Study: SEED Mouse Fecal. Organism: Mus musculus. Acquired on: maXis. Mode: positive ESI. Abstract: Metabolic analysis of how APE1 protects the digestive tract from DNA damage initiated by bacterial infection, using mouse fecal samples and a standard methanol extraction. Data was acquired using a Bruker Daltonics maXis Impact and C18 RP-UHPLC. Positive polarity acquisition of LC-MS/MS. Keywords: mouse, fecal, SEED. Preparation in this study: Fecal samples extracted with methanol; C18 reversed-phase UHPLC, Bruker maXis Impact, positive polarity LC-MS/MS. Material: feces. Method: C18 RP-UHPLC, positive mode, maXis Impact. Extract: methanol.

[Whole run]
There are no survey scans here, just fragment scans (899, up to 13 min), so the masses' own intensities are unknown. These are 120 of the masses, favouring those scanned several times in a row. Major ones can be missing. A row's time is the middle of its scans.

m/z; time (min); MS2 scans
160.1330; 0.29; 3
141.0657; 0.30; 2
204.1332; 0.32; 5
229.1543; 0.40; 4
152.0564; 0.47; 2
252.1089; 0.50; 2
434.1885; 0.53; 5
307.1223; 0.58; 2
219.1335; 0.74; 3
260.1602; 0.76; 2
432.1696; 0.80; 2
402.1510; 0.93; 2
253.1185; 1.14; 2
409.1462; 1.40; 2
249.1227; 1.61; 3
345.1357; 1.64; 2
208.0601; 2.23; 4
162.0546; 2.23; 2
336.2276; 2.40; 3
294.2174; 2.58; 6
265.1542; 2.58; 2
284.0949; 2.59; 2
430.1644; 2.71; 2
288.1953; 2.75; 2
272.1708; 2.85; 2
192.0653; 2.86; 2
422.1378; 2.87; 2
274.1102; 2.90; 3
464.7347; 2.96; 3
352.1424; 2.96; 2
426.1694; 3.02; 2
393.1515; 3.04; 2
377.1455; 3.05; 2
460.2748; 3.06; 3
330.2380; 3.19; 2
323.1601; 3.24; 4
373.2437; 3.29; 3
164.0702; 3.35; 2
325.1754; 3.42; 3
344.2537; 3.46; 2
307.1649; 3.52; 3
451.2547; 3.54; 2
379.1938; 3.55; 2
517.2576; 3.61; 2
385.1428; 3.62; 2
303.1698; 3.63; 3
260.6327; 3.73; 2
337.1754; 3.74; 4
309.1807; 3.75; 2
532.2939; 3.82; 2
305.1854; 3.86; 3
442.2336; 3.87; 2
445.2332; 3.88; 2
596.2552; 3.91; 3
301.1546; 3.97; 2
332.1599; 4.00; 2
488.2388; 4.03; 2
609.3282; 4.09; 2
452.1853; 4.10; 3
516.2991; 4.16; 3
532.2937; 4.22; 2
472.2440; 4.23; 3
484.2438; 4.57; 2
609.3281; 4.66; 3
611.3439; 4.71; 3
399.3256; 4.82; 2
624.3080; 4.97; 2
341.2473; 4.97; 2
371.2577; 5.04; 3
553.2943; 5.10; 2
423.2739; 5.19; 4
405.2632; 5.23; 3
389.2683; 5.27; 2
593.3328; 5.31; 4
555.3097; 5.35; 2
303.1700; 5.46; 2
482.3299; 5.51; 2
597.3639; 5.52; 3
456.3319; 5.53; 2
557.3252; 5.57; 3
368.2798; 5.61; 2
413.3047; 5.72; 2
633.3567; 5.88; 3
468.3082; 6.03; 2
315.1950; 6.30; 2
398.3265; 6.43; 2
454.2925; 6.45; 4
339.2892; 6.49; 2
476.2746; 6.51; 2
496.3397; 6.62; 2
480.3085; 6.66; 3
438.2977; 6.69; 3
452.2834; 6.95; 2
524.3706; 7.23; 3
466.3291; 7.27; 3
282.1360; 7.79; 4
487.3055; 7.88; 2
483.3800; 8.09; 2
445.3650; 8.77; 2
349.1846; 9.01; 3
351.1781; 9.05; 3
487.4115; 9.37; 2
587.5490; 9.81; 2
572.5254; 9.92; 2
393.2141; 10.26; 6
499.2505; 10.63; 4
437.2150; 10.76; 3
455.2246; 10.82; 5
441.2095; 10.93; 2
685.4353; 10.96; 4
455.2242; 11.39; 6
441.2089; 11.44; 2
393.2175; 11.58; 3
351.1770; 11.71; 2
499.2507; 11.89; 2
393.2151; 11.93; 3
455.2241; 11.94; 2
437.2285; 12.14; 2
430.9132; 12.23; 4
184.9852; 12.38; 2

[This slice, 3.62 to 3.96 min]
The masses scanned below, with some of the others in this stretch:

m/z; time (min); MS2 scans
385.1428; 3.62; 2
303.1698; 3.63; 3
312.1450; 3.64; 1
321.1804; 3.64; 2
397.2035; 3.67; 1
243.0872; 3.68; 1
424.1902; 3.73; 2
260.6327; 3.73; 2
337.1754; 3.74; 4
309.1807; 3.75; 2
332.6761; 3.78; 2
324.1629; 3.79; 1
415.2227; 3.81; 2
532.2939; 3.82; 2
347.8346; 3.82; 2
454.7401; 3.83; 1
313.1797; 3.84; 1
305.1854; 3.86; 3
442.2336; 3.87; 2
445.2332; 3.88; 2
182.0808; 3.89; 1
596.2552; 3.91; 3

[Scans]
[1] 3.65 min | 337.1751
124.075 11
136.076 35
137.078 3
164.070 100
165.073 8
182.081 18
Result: Ion formula probably C17H25N2O5+. Estimated probability 0.54.
Peak assignments:
m/z 182.081 C9H12NO3+
m/z 164.070 C9H10NO2+
m/z 136.076 C8H10NO+
m/z 124.075 C7H10NO+

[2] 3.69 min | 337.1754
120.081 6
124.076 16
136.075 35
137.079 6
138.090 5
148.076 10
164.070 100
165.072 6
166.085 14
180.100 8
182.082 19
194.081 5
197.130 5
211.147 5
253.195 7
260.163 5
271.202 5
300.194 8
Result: Small ions: 136.075 C8H10NO+, 124.076 C7H10NO+, 120.081 C8H10N+. No confident formula. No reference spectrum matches.

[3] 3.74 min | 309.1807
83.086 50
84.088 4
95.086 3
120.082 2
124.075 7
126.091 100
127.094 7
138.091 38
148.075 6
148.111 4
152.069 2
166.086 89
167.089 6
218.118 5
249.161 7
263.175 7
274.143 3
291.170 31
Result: Formula only (level 4): C16H24N2O4, [M+H]+.
Peak assignments:
m/z 291.170 C16H23N2O3+ (loss of H2O)
m/z 263.175 C15H23N2O2+ (loss of CH2O2)
m/z 218.118 C13H16NO2+ (loss of C3H9NO2)
m/z 166.086 C9H12NO2+
m/z 148.075 C9H10NO+
m/z 138.091 C8H12NO+
m/z 126.091 C7H12NO+
m/z 124.075 C7H10NO+
m/z 83.086 C6H11+

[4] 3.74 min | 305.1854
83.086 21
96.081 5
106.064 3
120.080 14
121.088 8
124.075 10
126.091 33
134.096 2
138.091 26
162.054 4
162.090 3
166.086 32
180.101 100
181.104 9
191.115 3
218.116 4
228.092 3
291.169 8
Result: Ion formula probably C17H25N2O3+. Estimated probability 0.54.
Peak assignments:
m/z 291.169 C16H23N2O3+ (loss of CH2)
m/z 180.101 C10H14NO2+
m/z 166.086 C9H12NO2+
m/z 162.054 C9H8NO2+
m/z 138.091 C8H12NO+
m/z 126.091 C7H12NO+
m/z 124.075 C7H10NO+
m/z 120.080 C8H10N+
m/z 96.081 C6H10N+
m/z 83.086 C6H11+

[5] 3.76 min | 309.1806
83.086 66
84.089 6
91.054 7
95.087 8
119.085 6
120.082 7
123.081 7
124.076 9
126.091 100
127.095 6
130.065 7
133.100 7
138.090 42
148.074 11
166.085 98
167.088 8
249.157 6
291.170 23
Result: Ion formula probably C16H25N2O4+. The call may need more than this one scan. Estimated probability 0.70.
Peak assignments:
m/z 291.170 C16H23N2O3+ (loss of H2O)
m/z 166.085 C9H12NO2+
m/z 138.090 C8H12NO+
m/z 133.100 C10H13+
m/z 130.065 C9H8N+
m/z 126.091 C7H12NO+
m/z 124.076 C7H10NO+
m/z 123.081 C8H11O+
m/z 119.085 C9H11+
m/z 91.054 C7H7+
m/z 83.086 C6H11+

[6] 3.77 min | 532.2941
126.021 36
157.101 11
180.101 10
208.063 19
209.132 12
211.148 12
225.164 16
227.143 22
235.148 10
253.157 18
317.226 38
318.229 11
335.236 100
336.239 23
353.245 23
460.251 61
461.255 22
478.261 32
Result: Likely formula C26H45NO8S ([M+H]+, ion C26H46NO8S+). Estimated probability 0.98.
Peak assignments:
m/z 478.261 C26H40NO5S+ (loss of 3 H2O)
m/z 460.251 C26H38NO4S+
m/z 335.236 C24H31O+
m/z 317.226 C24H29+
m/z 253.157 C18H21O+
m/z 235.148 C18H19+
m/z 227.143 C16H19O+
m/z 225.164 C17H21+
m/z 211.148 C16H19+
m/z 209.132 C16H17+
m/z 208.063 C7H14NO4S+
m/z 180.101 C10H14NO2+
m/z 157.101 C12H13+
m/z 126.021 C2H8NO3S+
Structure candidates for C26H45NO8S [M+H]+, most likely first:
CC(CCC(=O)NCCS(=O)(=O)O)C1CCC2(O)C3C(O)CC4CC(O)CC(O)C4(C)C3CCC12C, p=4%
CC(CCC(=O)NCCS(=O)(=O)O)C1CCC2C3C(O)C(O)C4CC(O)CCC4(C)C3CC(O)C12C (in silico), p=3%
CC(CCC(=O)NCCS(=O)(=O)O)C1CCC2C3C(O)CC4CC(O)CC(O)C4(C)C3CC(O)C12C (in silico), p=3%
other, p=90%

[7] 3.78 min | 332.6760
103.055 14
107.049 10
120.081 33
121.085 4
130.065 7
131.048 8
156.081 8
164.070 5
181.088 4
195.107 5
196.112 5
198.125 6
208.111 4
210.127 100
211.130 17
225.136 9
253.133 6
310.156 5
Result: Small ions: 130.065 C9H8N+, 120.081 C8H10N+, 107.049 C7H7O+. No confident formula. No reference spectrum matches.

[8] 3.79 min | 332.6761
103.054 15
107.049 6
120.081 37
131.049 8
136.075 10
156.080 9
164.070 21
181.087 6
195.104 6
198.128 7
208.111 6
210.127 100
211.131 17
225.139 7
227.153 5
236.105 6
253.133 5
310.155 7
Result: Small ions: 120.081 C8H10N+, 107.049 C7H7O+, 103.054 C8H7+. No confident formula. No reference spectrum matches.

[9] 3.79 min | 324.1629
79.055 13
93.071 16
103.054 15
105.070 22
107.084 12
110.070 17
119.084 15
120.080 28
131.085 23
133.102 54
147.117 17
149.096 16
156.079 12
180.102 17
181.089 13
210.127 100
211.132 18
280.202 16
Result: Small ions: 149.096 C10H13O+, 147.117 C11H15+, 131.085 C10H11+, 120.080 C8H10N+, 110.070 C5H8N3+, 105.070 C8H9+, 103.054 C8H7+. No confident formula. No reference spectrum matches.

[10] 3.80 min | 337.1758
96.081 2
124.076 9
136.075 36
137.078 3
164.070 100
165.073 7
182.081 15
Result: Ion formula probably C17H25N2O5+. Estimated probability 0.54.
Peak assignments:
m/z 182.081 C9H12NO3+
m/z 164.070 C9H10NO2+
m/z 136.075 C8H10NO+
m/z 124.076 C7H10NO+

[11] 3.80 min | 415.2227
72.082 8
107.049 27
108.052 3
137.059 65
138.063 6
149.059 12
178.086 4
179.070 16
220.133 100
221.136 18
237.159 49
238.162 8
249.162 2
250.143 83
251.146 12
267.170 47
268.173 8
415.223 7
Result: Likely formula C23H30N2O5 ([M+H]+, ion C23H31N2O5+). Estimated probability 0.99. Class: Phenols.
Peak assignments:
m/z 415.223 C23H31N2O5+ (precursor)
m/z 267.170 C14H23N2O3+
m/z 250.143 C14H20NO3+
m/z 237.159 C13H21N2O2+
m/z 220.133 C13H18NO2+
m/z 179.070 C10H11O3+
m/z 149.059 C9H9O2+
m/z 137.059 C8H9O2+
m/z 107.049 C7H7O+
m/z 72.082 C4H10N+
Structure candidates for C23H30N2O5 [M+H]+, most likely first:
COc1cc(CCC(=O)NCCCCNC(=O)CCc2ccc(O)cc2)ccc1O (in silico), p=20%
other, p=80%

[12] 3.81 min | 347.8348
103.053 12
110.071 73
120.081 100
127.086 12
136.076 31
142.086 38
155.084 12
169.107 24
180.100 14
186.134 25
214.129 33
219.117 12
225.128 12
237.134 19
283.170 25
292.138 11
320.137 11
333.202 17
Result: Small ions: 142.086 C7H12NO2+, 120.081 C8H10N+, 110.071 C5H8N3+, 103.053 C8H7+. No confident formula. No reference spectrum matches.

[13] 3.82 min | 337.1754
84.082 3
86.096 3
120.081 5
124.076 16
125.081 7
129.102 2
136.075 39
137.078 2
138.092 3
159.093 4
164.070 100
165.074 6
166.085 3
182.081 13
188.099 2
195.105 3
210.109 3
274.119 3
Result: Ion formula probably C17H25N2O5+. Estimated probability 0.54.
Peak assignments:
m/z 182.081 C9H12NO3+
m/z 164.070 C9H10NO2+
m/z 136.075 C8H10NO+
m/z 124.076 C7H10NO+
m/z 120.081 C8H10N+

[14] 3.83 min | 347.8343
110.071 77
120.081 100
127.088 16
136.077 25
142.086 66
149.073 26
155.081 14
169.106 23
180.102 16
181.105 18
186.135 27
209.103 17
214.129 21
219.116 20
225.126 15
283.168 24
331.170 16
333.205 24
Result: Small ions: 142.086 C7H12NO2+, 120.081 C8H10N+, 110.071 C5H8N3+. No confident formula. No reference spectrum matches.

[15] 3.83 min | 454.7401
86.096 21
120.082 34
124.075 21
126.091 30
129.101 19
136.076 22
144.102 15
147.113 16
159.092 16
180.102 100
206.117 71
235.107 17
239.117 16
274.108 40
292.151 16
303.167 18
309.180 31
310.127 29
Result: Small ions: 159.092 C10H11N2+, 147.113 C6H15N2O2+, 136.076 C8H10NO+, 126.091 C7H12NO+, 124.075 C7H10NO+, 86.096 C5H12N+. No confident formula. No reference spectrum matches.

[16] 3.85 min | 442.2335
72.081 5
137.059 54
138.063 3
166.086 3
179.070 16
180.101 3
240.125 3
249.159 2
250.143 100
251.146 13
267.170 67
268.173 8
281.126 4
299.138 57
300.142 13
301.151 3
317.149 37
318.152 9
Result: Ion formula probably C24H32N3O5+. Estimated probability 0.85.
Peak assignments:
m/z 317.149 C17H21N2O4+
m/z 299.138 C17H19N2O3+
m/z 267.170 C14H23N2O3+
m/z 250.143 C14H20NO3+
m/z 179.070 C10H11O3+
m/z 137.059 C8H9O2+
m/z 72.081 C4H10N+

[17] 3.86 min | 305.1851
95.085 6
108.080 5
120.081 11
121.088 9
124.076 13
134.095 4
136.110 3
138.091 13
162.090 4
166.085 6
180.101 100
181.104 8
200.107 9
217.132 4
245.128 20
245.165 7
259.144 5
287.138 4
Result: Composition C17H25N2O3+; not identified further. Estimated probability 0.98.
Peak assignments:
m/z 259.144 C15H19N2O2+ (loss of C2H6O)
m/z 245.165 C15H21N2O+ (loss of C2H4O2)
m/z 245.128 C14H17N2O2+ (loss of C3H8O)
m/z 200.107 C13H14NO+
m/z 180.101 C10H14NO2+
m/z 166.085 C9H12NO2+
m/z 138.091 C8H12NO+
m/z 124.076 C7H10NO+
m/z 120.081 C8H10N+
m/z 108.080 C7H10N+
m/z 95.085 C7H11+

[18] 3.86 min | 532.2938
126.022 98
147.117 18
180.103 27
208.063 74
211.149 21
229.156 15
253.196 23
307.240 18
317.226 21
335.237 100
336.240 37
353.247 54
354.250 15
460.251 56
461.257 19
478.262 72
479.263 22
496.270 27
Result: Composition C26H46NO8S+; not identified further. Estimated probability 0.97. Class: Steroids and steroid derivatives.
Peak assignments:
m/z 496.270 C26H42NO6S+ (loss of 2 H2O)
m/z 478.262 C26H40NO5S+ (loss of 3 H2O)
m/z 460.251 C26H38NO4S+
m/z 353.247 C24H33O2+
m/z 335.237 C24H31O+
m/z 317.226 C24H29+
m/z 307.240 C23H31+
m/z 208.063 C7H14NO4S+
m/z 147.117 C11H15+
m/z 126.022 C2H8NO3S+

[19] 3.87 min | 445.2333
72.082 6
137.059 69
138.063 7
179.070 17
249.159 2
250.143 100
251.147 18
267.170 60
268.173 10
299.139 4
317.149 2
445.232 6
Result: [M+H]+ of C24H32N2O6; best candidate, uncertain: JBIR-94, COc1cc(CCC(=O)NCCCCNC(=O)CCc2ccc(O)c(OC)c2)ccc1O. Estimated probability 0.67.
Peak assignments:
m/z 445.232 C24H33N2O6+ (precursor)
m/z 267.170 C14H23N2O3+
m/z 250.143 C14H20NO3+
m/z 179.070 C10H11O3+
m/z 137.059 C8H9O2+
m/z 72.082 C4H10N+
Structure candidates for C24H32N2O6 [M+H]+, most likely first:
JBIR-94, COc1cc(CCC(=O)NCCCCNC(=O)CCc2ccc(O)c(OC)c2)ccc1O, p=67%
other, p=33%

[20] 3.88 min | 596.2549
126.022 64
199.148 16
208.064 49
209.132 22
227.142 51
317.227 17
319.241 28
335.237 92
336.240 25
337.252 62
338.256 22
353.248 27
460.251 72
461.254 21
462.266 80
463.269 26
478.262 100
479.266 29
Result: [M+H]+ of C26H45NO10S2; a weak lead is 3-Sulfocholyltaurine, CC(CCC(=O)NCCS(=O)(=O)O)C1CCC2C3C(O)CC4CC(OS(=O)(=O)O)CCC4(C)C3CC(O)C12C or something close to it. Estimated probability 0.51. Class: Steroids and steroid derivatives.
Peak assignments:
m/z 478.262 C22H40NO10+
m/z 460.251 C22H38NO9+
m/z 353.248 C24H33O2+
m/z 337.252 C24H33O+
m/z 335.237 C24H31O+
m/z 319.241 C24H31+
m/z 227.142 C16H19O+
m/z 209.132 C16H17+
m/z 208.064 C7H14NO4S+
m/z 199.148 C15H19+
m/z 126.022 C2H8NO3S+

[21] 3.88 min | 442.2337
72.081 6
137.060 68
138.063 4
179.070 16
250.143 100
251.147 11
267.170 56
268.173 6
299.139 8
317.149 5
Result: Ion formula probably C24H32N3O5+. Estimated probability 0.85.
Peak assignments:
m/z 317.149 C17H21N2O4+
m/z 299.139 C17H19N2O3+
m/z 267.170 C14H23N2O3+
m/z 250.143 C14H20NO3+
m/z 179.070 C10H11O3+
m/z 137.060 C8H9O2+
m/z 72.081 C4H10N+

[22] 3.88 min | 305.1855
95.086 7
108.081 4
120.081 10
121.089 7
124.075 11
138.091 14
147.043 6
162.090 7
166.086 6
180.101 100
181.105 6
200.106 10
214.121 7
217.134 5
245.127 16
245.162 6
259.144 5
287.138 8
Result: Ion formula probably C17H25N2O3+. Estimated probability 0.54.
Peak assignments:
m/z 259.144 C15H19N2O2+ (loss of C2H6O)
m/z 245.127 C14H17N2O2+ (loss of C3H8O)
m/z 214.121 C14H16NO+ (loss of C3H9NO2)
m/z 200.106 C13H14NO+
m/z 180.101 C10H14NO2+
m/z 166.086 C9H12NO2+
m/z 162.090 C10H12NO+
m/z 138.091 C8H12NO+
m/z 124.075 C7H10NO+
m/z 120.081 C8H10N+
m/z 108.081 C7H10N+
m/z 95.086 C7H11+

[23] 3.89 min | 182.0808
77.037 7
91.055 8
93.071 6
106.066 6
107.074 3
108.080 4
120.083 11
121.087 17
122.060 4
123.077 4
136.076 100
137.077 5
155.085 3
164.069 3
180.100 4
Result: Ion formula probably C9H12NO3+. May be an in-source fragment. Estimated probability 0.70.
Peak assignments:
m/z 136.076 C8H10NO+ (loss of CH2O2)
m/z 108.080 C7H10N+ (loss of C2H2O3)
m/z 93.071 C7H9+ (loss of C2H3NO3)

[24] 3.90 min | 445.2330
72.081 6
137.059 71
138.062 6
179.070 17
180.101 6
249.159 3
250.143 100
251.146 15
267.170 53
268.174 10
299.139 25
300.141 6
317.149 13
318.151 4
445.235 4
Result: [M+H]+ of C24H32N2O6; best candidate, uncertain: JBIR-94, COc1cc(CCC(=O)NCCCCNC(=O)CCc2ccc(O)c(OC)c2)ccc1O. Estimated probability 0.65.
Peak assignments:
m/z 445.235 C24H33N2O6+ (precursor)
m/z 317.149 C17H21N2O4+
m/z 299.139 C17H19N2O3+
m/z 267.170 C14H23N2O3+
m/z 250.143 C14H20NO3+
m/z 180.101 C10H14NO2+
m/z 179.070 C10H11O3+
m/z 137.059 C8H9O2+
m/z 72.081 C4H10N+
Structure candidates for C24H32N2O6 [M+H]+, most likely first:
JBIR-94, COc1cc(CCC(=O)NCCCCNC(=O)CCc2ccc(O)c(OC)c2)ccc1O, p=65%
other, p=35%

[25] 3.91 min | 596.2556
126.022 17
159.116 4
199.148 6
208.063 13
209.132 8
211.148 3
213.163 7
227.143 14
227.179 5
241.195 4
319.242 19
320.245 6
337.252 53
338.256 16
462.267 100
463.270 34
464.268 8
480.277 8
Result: Composition C26H46NO10S2+; not identified further. Estimated probability 0.97. Class: Steroids and steroid derivatives.
Peak assignments:
m/z 480.277 C22H42NO10+
m/z 464.268 C22H42NO7S+
m/z 337.252 C24H33O+
m/z 319.242 C24H31+
m/z 241.195 C18H25+
m/z 227.179 C17H23+
m/z 227.143 C16H19O+
m/z 213.163 C16H21+
m/z 209.132 C16H17+
m/z 208.063 C7H14NO4S+
m/z 199.148 C15H19+
m/z 159.116 C12H15+
m/z 126.022 C2H8NO3S+

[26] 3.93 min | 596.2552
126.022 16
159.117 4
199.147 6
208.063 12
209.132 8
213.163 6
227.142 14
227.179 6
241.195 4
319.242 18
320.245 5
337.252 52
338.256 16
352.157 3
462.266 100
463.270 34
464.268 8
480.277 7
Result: Composition C26H46NO10S2+; not identified further. Estimated probability 0.97. Class: Steroids and steroid derivatives.
Peak assignments:
m/z 337.252 C24H33O+
m/z 319.242 C24H31+
m/z 241.195 C18H25+
m/z 227.179 C17H23+
m/z 227.142 C16H19O+
m/z 213.163 C16H21+
m/z 209.132 C16H17+
m/z 208.063 C7H14NO4S+
m/z 199.147 C15H19+
m/z 159.117 C12H15+
m/z 126.022 C2H8NO3S+

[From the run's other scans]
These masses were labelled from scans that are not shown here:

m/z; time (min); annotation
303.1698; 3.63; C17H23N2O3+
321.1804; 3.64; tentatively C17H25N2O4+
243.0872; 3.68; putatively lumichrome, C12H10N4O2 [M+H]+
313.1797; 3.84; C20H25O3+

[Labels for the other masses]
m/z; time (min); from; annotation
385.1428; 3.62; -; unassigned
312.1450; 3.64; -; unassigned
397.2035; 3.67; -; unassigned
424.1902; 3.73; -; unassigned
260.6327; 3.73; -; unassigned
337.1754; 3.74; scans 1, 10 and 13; tentatively C17H25N2O5+
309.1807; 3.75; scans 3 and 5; probably C16H24N2O4 [M+H]+
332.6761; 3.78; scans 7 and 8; unassigned
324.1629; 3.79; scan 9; unassigned
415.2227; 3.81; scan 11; probably C23H30N2O5 [M+H]+
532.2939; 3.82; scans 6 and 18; probably C26H45NO8S [M+H]+
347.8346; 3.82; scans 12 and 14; unassigned
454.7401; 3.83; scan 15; unassigned
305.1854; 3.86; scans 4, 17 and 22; tentatively C17H25N2O3+
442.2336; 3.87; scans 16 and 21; tentatively C24H32N3O5+
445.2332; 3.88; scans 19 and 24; tentatively JBIR-94, C24H32N2O6 [M+H]+
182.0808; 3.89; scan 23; tentatively C9H12NO3+
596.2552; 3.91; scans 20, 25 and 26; tentatively 3-Sulfocholyltaurine or an isomer, C26H45NO10S2 [M+H]+